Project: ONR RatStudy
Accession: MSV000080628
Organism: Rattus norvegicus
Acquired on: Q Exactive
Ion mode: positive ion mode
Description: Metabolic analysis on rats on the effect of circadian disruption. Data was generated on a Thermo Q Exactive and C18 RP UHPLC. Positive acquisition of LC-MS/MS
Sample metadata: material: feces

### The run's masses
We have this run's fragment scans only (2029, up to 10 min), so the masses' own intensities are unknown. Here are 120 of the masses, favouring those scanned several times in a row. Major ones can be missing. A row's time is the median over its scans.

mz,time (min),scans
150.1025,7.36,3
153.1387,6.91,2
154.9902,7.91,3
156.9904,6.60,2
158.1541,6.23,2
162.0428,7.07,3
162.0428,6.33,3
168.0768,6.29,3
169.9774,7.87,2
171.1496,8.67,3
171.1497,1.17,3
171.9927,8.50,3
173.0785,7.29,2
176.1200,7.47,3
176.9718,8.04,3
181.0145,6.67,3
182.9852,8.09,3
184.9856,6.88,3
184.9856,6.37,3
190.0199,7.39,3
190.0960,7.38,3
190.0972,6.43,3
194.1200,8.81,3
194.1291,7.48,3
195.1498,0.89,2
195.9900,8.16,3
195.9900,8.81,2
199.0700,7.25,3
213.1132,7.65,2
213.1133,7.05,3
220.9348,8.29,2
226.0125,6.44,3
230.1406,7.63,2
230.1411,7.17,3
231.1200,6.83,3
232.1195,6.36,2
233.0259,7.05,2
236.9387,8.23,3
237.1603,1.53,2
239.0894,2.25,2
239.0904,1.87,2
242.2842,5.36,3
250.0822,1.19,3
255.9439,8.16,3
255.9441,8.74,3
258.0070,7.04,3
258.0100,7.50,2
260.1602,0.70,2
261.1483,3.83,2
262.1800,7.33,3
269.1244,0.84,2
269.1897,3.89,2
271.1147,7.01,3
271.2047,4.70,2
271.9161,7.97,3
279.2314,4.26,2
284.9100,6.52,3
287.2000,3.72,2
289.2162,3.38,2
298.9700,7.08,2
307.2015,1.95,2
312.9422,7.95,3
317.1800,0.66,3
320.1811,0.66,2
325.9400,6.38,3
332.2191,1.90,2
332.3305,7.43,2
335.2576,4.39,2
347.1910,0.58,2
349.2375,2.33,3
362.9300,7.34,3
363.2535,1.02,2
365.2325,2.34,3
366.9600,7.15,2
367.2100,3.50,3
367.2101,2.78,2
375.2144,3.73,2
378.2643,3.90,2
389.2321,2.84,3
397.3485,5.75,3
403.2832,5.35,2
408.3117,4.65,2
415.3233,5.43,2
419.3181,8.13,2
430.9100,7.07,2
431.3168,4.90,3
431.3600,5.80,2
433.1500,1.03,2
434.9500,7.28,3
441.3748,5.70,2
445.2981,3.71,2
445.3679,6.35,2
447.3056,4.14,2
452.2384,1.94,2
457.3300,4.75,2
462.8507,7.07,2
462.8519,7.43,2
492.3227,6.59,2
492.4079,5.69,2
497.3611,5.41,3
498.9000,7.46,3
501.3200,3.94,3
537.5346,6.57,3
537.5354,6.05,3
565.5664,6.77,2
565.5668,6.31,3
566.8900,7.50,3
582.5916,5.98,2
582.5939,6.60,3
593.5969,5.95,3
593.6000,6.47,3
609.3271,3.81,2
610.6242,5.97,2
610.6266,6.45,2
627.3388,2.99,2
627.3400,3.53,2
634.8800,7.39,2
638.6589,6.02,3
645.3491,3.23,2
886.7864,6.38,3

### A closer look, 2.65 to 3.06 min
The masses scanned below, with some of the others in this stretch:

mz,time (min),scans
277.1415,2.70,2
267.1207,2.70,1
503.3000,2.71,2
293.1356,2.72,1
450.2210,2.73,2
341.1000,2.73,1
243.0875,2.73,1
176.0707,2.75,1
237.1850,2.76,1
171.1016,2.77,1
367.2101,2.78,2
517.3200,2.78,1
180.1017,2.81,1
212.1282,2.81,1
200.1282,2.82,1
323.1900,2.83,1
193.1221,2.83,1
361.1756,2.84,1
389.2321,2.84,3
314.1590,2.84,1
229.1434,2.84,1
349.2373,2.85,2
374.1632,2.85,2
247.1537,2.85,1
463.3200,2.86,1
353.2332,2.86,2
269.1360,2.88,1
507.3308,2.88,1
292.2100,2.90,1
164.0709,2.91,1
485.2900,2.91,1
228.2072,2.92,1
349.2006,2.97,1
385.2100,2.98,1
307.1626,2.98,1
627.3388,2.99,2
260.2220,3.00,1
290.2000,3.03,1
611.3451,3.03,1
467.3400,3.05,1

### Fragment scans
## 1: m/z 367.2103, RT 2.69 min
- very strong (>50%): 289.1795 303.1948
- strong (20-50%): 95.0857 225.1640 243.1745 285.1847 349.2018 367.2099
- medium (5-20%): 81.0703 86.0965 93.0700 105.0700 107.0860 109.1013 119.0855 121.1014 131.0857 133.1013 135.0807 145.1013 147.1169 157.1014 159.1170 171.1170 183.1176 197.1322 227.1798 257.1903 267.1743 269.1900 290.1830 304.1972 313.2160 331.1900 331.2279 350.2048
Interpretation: Level 4: C20H31O6+.
Fragment ions: m/z 81.0703 C6H9+; m/z 93.0700 C7H9+; m/z 95.0857 C7H11+; m/z 105.0700 C8H9+; m/z 107.0860 C8H11+; m/z 109.1013 C8H13+; m/z 119.0855 C9H11+; m/z 121.1014 C9H13+; m/z 131.0857 C10H11+; m/z 133.1013 C10H13+; m/z 135.0807 C9H11O+; m/z 145.1013 C11H13+; m/z 147.1169 C11H15+; m/z 157.1014 C12H13+; m/z 159.1170 C12H15+; m/z 171.1170 C13H15+; m/z 183.1176 C14H15+; m/z 197.1322 C15H17+; m/z 225.1640 C17H21+; m/z 227.1798 C17H23+; m/z 243.1745 C17H23O+; m/z 257.1903 C18H25O+; m/z 267.1743 C19H23O+; m/z 269.1900 C19H25O+; m/z 285.1847 C19H25O2+; m/z 289.1795 C18H25O3+; m/z 303.1948 C19H27O3+; m/z 331.1900 C20H27O4+; m/z 349.2018 C20H29O5+; m/z 367.2099 precursor

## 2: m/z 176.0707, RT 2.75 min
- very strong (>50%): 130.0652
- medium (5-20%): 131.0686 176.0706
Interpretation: Ion C10H10NO2+, likely [M+H]+ of C10H9NO2; structure open. Estimated probability 0.98.
Fragment ions: m/z 130.0652 C9H8N+; m/z 176.0706 precursor
Ranked candidates for C10H9NO2 [M+H]+: 0.22 Indole-3-acetic acid, O=C(O)Cc1c[nH]c2ccccc12; 0.78 something else

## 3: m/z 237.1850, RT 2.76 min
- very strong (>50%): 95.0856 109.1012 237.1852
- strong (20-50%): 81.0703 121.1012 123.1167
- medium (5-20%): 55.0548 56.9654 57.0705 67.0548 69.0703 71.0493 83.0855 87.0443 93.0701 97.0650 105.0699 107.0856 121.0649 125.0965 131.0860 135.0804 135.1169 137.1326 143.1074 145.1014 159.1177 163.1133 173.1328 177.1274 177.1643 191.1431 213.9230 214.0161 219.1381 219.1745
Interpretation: Composition C15H25O2+; not identified further. Estimated probability 1.00.
Fragment ions: m/z 55.0548 C4H7+; m/z 57.0705 C4H9+; m/z 67.0548 C5H7+; m/z 69.0703 C5H9+; m/z 71.0493 C4H7O+; m/z 81.0703 C6H9+; m/z 83.0855 C6H11+; m/z 87.0443 C4H7O2+; m/z 93.0701 C7H9+; m/z 95.0856 C7H11+; m/z 97.0650 C6H9O+; m/z 105.0699 C8H9+; m/z 107.0856 C8H11+; m/z 109.1012 C8H13+; m/z 121.0649 C8H9O+; m/z 121.1012 C9H13+; m/z 123.1167 C9H15+; m/z 125.0965 C8H13O+; m/z 135.0804 C9H11O+; m/z 135.1169 C10H15+; m/z 137.1326 C10H17+; m/z 143.1074 C8H15O2+; m/z 159.1177 C12H15+; m/z 173.1328 C13H17+; m/z 177.1274 C12H17O+; m/z 177.1643 C13H21+; m/z 191.1431 C13H19O+; m/z 219.1745 C15H23O+; m/z 237.1852 precursor

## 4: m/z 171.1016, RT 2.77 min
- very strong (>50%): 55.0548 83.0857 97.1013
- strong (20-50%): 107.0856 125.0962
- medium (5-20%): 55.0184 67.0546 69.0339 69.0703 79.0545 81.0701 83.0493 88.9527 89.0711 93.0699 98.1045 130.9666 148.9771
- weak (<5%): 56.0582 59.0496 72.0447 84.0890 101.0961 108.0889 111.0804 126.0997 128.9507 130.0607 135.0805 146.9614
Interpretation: Composition C9H15O3+; not identified further. Estimated probability 1.00. Class: Lactones.
Fragment ions: m/z 55.0184 C3H3O+; m/z 55.0548 C4H7+; m/z 67.0546 C5H7+; m/z 69.0339 C4H5O+; m/z 69.0703 C5H9+; m/z 79.0545 C6H7+; m/z 81.0701 C6H9+; m/z 83.0493 C5H7O+; m/z 83.0857 C6H11+; m/z 93.0699 C7H9+; m/z 97.1013 C7H13+; m/z 107.0856 C8H11+; m/z 125.0962 C8H13O+

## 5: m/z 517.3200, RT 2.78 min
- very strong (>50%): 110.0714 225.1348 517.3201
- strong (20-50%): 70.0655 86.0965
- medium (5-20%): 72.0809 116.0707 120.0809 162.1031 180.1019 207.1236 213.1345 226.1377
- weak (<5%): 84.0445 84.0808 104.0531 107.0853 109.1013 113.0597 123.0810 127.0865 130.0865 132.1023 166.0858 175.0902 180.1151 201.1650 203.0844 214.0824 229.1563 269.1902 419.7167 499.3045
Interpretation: Low-mass fragments fit 120.0809 C8H10N+, 116.0707 C5H10NO2+, 86.0965 C5H12N+, 72.0809 C4H10N+, 70.0655 C4H8N+. Commonly read as 86.0965 (leucine or isoleucine immonium), 70.0655 (proline immonium), though other structures fit.

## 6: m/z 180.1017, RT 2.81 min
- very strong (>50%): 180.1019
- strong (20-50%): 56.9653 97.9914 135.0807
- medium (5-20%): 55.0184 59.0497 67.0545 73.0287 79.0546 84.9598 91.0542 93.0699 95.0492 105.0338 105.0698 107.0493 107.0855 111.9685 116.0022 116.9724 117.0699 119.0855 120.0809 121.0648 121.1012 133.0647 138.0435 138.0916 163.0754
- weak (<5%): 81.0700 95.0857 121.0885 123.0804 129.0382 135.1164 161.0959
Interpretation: Composition C10H14NO2+; not identified further. Estimated probability 0.99.
Fragment ions: m/z 55.0184 C3H3O+; m/z 59.0497 C3H7O+; m/z 67.0545 C5H7+; m/z 73.0287 C3H5O2+; m/z 79.0546 C6H7+; m/z 81.0700 C6H9+; m/z 91.0542 C7H7+; m/z 93.0699 C7H9+; m/z 95.0492 C6H7O+; m/z 95.0857 C7H11+; m/z 105.0338 C7H5O+; m/z 105.0698 C8H9+; m/z 107.0493 C7H7O+; m/z 107.0855 C8H11+; m/z 117.0699 C9H9+; m/z 119.0855 C9H11+; m/z 120.0809 C8H10N+; m/z 121.0648 C8H9O+; m/z 121.1012 C9H13+; m/z 123.0804 C8H11O+; m/z 133.0647 C9H9O+; m/z 135.0807 C9H11O+; m/z 138.0916 C8H12NO+; m/z 163.0754 C10H11O2+; m/z 180.1019 precursor

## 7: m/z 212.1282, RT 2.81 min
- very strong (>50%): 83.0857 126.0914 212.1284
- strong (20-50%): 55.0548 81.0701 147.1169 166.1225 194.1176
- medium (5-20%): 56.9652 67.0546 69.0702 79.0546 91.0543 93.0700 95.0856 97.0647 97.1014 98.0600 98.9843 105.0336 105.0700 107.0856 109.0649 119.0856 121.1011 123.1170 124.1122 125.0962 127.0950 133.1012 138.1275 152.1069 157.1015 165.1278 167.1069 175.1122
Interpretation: Composition C11H18NO3+; not identified further. Estimated probability 1.00.
Fragment ions: m/z 55.0548 C4H7+; m/z 67.0546 C5H7+; m/z 69.0702 C5H9+; m/z 79.0546 C6H7+; m/z 81.0701 C6H9+; m/z 83.0857 C6H11+; m/z 91.0543 C7H7+; m/z 93.0700 C7H9+; m/z 95.0856 C7H11+; m/z 97.0647 C6H9O+; m/z 97.1014 C7H13+; m/z 98.0600 C5H8NO+; m/z 105.0336 C7H5O+; m/z 105.0700 C8H9+; m/z 107.0856 C8H11+; m/z 109.0649 C7H9O+; m/z 119.0856 C9H11+; m/z 121.1011 C9H13+; m/z 123.1170 C9H15+; m/z 124.1122 C8H14N+; m/z 125.0962 C8H13O+; m/z 126.0914 C7H12NO+; m/z 133.1012 C10H13+; m/z 138.1275 C9H16N+; m/z 152.1069 C9H14NO+; m/z 166.1225 C10H16NO+; m/z 167.1069 C10H15O2+; m/z 194.1176 C11H16NO2+; m/z 212.1284 precursor

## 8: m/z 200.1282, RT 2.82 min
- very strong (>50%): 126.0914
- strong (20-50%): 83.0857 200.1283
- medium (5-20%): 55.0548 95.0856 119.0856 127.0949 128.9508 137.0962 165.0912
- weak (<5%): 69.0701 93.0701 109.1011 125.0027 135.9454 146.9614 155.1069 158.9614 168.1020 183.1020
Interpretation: Ion C10H18NO3+, likely [M+H]+ of C10H17NO3; structure open. Estimated probability 0.94.
Fragment ions: m/z 55.0548 C4H7+; m/z 83.0857 C6H11+; m/z 95.0856 C7H11+; m/z 119.0856 C9H11+; m/z 126.0914 C7H12NO+; m/z 137.0962 C9H13O+; m/z 165.0912 C10H13O2+; m/z 200.1283 precursor

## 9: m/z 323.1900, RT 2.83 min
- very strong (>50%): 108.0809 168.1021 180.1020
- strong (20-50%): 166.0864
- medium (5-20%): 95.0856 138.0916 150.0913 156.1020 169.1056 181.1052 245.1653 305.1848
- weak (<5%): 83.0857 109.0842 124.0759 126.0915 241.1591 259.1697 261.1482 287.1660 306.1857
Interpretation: Low-mass fragments fit 108.0809 C7H10N+, 95.0856 C7H11+.

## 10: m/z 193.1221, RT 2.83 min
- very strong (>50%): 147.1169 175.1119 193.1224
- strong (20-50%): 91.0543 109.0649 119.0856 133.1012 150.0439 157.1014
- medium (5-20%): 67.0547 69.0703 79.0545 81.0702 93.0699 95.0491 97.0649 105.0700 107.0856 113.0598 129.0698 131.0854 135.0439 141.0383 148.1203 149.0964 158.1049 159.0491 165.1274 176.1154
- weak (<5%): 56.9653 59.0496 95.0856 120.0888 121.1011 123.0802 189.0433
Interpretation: Composition C12H17O2+; not identified further. May be an in-source fragment. Estimated probability 0.99.
Fragment ions: m/z 59.0496 C3H7O+; m/z 67.0547 C5H7+; m/z 69.0703 C5H9+; m/z 79.0545 C6H7+; m/z 81.0702 C6H9+; m/z 91.0543 C7H7+; m/z 93.0699 C7H9+; m/z 95.0491 C6H7O+; m/z 97.0649 C6H9O+; m/z 105.0700 C8H9+; m/z 107.0856 C8H11+; m/z 109.0649 C7H9O+; m/z 113.0598 C6H9O2+; m/z 119.0856 C9H11+; m/z 123.0802 C8H11O+; m/z 129.0698 C10H9+; m/z 131.0854 C10H11+; m/z 133.1012 C10H13+; m/z 135.0439 C8H7O2+; m/z 147.1169 C11H15+; m/z 149.0964 C10H13O+; m/z 157.1014 C12H13+; m/z 165.1274 C11H17O+; m/z 175.1119 C12H15O+; m/z 193.1224 precursor

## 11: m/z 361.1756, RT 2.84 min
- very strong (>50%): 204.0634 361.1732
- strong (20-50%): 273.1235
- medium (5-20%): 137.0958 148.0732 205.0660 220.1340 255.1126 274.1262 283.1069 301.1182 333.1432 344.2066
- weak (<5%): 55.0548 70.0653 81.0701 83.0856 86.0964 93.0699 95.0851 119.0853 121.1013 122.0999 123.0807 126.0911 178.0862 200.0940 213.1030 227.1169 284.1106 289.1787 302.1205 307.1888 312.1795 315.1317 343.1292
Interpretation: Losses from the precursor: C2H4 to 333.1432. Low-mass fragments fit 95.0851 C7H11+, 93.0699 C7H9+, 86.0964 C5H12N+, 83.0856 C6H11+, 81.0701 C6H9+, 70.0653 C4H8N+.

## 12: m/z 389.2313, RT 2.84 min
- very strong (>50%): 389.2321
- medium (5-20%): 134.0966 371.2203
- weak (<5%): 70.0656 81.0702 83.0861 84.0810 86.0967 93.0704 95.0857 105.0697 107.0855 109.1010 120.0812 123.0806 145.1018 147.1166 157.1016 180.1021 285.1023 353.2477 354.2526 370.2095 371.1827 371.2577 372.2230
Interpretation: Losses from the precursor: H2O to 371.2203. Low-mass fragments fit 157.1016 C12H13+, 147.1166 C11H15+, 134.0966 C9H12N+, 120.0812 C8H10N+, 109.1010 C8H13+, 95.0857 C7H11+, 93.0704 C7H9+, 86.0967 C5H12N+, 81.0702 C6H9+. Commonly read as 86.0967 (leucine or isoleucine immonium), though other structures fit.

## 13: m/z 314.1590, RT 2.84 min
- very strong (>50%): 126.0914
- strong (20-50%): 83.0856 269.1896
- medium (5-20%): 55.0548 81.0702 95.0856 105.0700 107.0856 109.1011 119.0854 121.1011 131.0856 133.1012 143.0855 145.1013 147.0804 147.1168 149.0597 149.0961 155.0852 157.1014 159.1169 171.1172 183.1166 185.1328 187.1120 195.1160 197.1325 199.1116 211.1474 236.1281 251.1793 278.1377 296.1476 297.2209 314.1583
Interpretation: Composition C15H24NO6+; not identified further. A better scan would help confirm this. Estimated probability 0.93.
Fragment ions: m/z 55.0548 C4H7+; m/z 81.0702 C6H9+; m/z 83.0856 C6H11+; m/z 95.0856 C7H11+; m/z 105.0700 C8H9+; m/z 107.0856 C8H11+; m/z 109.1011 C8H13+; m/z 119.0854 C9H11+; m/z 121.1011 C9H13+; m/z 126.0914 C7H12NO+; m/z 131.0856 C10H11+; m/z 133.1012 C10H13+; m/z 143.0855 C11H11+; m/z 145.1013 C11H13+; m/z 147.0804 C10H11O+; m/z 147.1168 C11H15+; m/z 149.0597 C9H9O2+; m/z 149.0961 C10H13O+; m/z 155.0852 C12H11+; m/z 157.1014 C12H13+; m/z 159.1169 C12H15+; m/z 171.1172 C13H15+; m/z 183.1166 C14H15+; m/z 185.1328 C14H17+; m/z 187.1120 C13H15O+; m/z 199.1116 C14H15O+; m/z 236.1281 C13H18NO3+; m/z 278.1377 C15H20NO4+; m/z 296.1476 C15H22NO5+; m/z 314.1583 precursor

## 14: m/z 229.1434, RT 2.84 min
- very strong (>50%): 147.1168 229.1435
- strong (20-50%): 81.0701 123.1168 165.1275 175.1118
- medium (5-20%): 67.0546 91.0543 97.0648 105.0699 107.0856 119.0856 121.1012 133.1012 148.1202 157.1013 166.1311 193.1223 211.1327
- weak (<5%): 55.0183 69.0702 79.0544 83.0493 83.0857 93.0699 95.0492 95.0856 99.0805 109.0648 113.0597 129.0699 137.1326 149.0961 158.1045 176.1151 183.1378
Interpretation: Tentative: FA 12:2;O2 (C12H20O4, [M+H]+). Compound class: fatty acid.
Fragment ions: m/z 55.0183 C3H3O+; m/z 67.0546 C5H7+; m/z 69.0702 C5H9+; m/z 79.0544 C6H7+; m/z 81.0701 C6H9+; m/z 83.0493 C5H7O+; m/z 83.0857 C6H11+; m/z 91.0543 C7H7+; m/z 93.0699 C7H9+; m/z 95.0492 C6H7O+; m/z 95.0856 C7H11+; m/z 97.0648 C6H9O+; m/z 99.0805 C6H11O+; m/z 105.0699 C8H9+; m/z 107.0856 C8H11+; m/z 109.0648 C7H9O+; m/z 113.0597 C6H9O2+; m/z 119.0856 C9H11+; m/z 121.1012 C9H13+; m/z 123.1168 C9H15+; m/z 129.0699 C10H9+; m/z 133.1012 C10H13+; m/z 137.1326 C10H17+; m/z 147.1168 C11H15+; m/z 157.1013 C12H13+; m/z 165.1275 C11H17O+; m/z 175.1118 C12H15O+; m/z 183.1378 C11H19O2+; m/z 193.1223 C12H17O2+; m/z 229.1435 precursor

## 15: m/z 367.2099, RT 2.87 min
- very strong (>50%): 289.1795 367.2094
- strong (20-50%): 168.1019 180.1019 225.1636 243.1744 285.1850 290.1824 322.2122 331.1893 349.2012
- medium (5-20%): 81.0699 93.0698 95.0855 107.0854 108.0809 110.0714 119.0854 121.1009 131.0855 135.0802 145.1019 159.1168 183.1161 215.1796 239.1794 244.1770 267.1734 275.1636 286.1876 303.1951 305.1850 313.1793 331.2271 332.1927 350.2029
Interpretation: Ion C20H31O6+, likely [M+H]+ of C20H30O6; structure open. A better scan would help confirm this. Estimated probability 0.77.
Fragment ions: m/z 81.0699 C6H9+; m/z 93.0698 C7H9+; m/z 95.0855 C7H11+; m/z 107.0854 C8H11+; m/z 119.0854 C9H11+; m/z 121.1009 C9H13+; m/z 131.0855 C10H11+; m/z 135.0802 C9H11O+; m/z 145.1019 C11H13+; m/z 159.1168 C12H15+; m/z 183.1161 C14H15+; m/z 215.1796 C16H23+; m/z 225.1636 C17H21+; m/z 239.1794 C18H23+; m/z 243.1744 C17H23O+; m/z 267.1734 C19H23O+; m/z 275.1636 C17H23O3+; m/z 285.1850 C19H25O2+; m/z 289.1795 C18H25O3+; m/z 303.1951 C19H27O3+; m/z 313.1793 C20H25O3+; m/z 322.2122 C19H30O4+•; m/z 331.1893 C20H27O4+; m/z 349.2012 C20H29O5+; m/z 367.2094 precursor

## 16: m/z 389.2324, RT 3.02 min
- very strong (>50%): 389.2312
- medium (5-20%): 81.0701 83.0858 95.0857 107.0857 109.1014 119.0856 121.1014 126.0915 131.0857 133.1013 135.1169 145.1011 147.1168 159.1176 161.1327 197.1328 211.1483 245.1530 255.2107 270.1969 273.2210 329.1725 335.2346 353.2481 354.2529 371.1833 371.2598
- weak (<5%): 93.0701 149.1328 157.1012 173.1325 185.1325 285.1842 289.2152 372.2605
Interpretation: Ion C21H34NaO5+, likely [M+Na]+ of C21H34O5; structure open. A better scan would help confirm this. Estimated probability 0.76.
Fragment ions: m/z 81.0701 C6H9+; m/z 83.0858 C6H11+; m/z 93.0701 C7H9+; m/z 95.0857 C7H11+; m/z 107.0857 C8H11+; m/z 109.1014 C8H13+; m/z 119.0856 C9H11+; m/z 121.1014 C9H13+; m/z 131.0857 C10H11+; m/z 133.1013 C10H13+; m/z 135.1169 C10H15+; m/z 145.1011 C11H13+; m/z 147.1168 C11H15+; m/z 149.1328 C11H17+; m/z 157.1012 C12H13+; m/z 159.1176 C12H15+; m/z 161.1327 C12H17+; m/z 173.1325 C13H17+; m/z 185.1325 C14H17+; m/z 197.1328 C15H17+; m/z 211.1483 C16H19+; m/z 255.2107 C19H27+; m/z 329.1725 C18H26NaO4+; m/z 389.2312 precursor

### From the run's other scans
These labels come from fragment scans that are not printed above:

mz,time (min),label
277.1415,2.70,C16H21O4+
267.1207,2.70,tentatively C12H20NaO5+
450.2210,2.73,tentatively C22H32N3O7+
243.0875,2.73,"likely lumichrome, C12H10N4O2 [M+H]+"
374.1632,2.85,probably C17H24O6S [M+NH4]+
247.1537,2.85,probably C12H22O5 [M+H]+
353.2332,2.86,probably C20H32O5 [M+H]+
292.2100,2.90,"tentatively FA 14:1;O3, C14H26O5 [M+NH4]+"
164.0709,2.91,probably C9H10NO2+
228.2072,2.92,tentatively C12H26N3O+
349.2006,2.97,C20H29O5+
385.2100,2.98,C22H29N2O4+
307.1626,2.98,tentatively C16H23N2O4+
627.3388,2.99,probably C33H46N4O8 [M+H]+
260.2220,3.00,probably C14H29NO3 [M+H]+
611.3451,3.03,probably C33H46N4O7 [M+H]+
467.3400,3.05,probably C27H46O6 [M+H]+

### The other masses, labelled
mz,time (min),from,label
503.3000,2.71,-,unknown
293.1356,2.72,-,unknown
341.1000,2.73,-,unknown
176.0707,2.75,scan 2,probably C10H9NO2 [M+H]+
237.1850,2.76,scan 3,C15H25O2+
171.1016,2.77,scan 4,C9H15O3+
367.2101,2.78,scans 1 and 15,probably C20H30O6 [M+H]+
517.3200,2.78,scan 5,unknown
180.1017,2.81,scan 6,C10H14NO2+
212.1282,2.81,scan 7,C11H18NO3+
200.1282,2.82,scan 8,probably C10H17NO3 [M+H]+
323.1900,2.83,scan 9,unknown
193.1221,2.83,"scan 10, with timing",probably [M+H-2H2O]+ of the molecule that gives 229.1434 (tentatively FA 12:2;O2 or an isomer)
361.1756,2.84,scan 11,unknown
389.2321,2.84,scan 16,probably C21H34O5 [M+Na]+
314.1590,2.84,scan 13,probably C15H24NO6+
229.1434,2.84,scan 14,"tentatively FA 12:2;O2 or an isomer, C12H20O4 [M+H]+"
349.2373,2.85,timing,probably [M+H-H2O]+ of the molecule that gives 389.2321 (C21H34O5)
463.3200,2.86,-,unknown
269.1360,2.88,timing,probably [M+Na]+ of the molecule that gives 247.1537 (C12H22O5)
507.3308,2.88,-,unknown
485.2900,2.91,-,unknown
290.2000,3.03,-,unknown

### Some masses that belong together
- At 2.84 min, 2 masses probably come from one molecule, C21H34O5: 389.2321 [M+Na]+ and 349.2373 [M+H-H2O]+.
- At 2.84 min, 2 masses probably come from one molecule, tentatively FA 12:2;O2 or an isomer (C12H20O4): 229.1434 [M+H]+ and 193.1221 [M+H-2H2O]+.
- At 2.85 min, 2 masses probably come from one molecule, C12H22O5: 247.1537 [M+H]+ and 269.1360 [M+Na]+.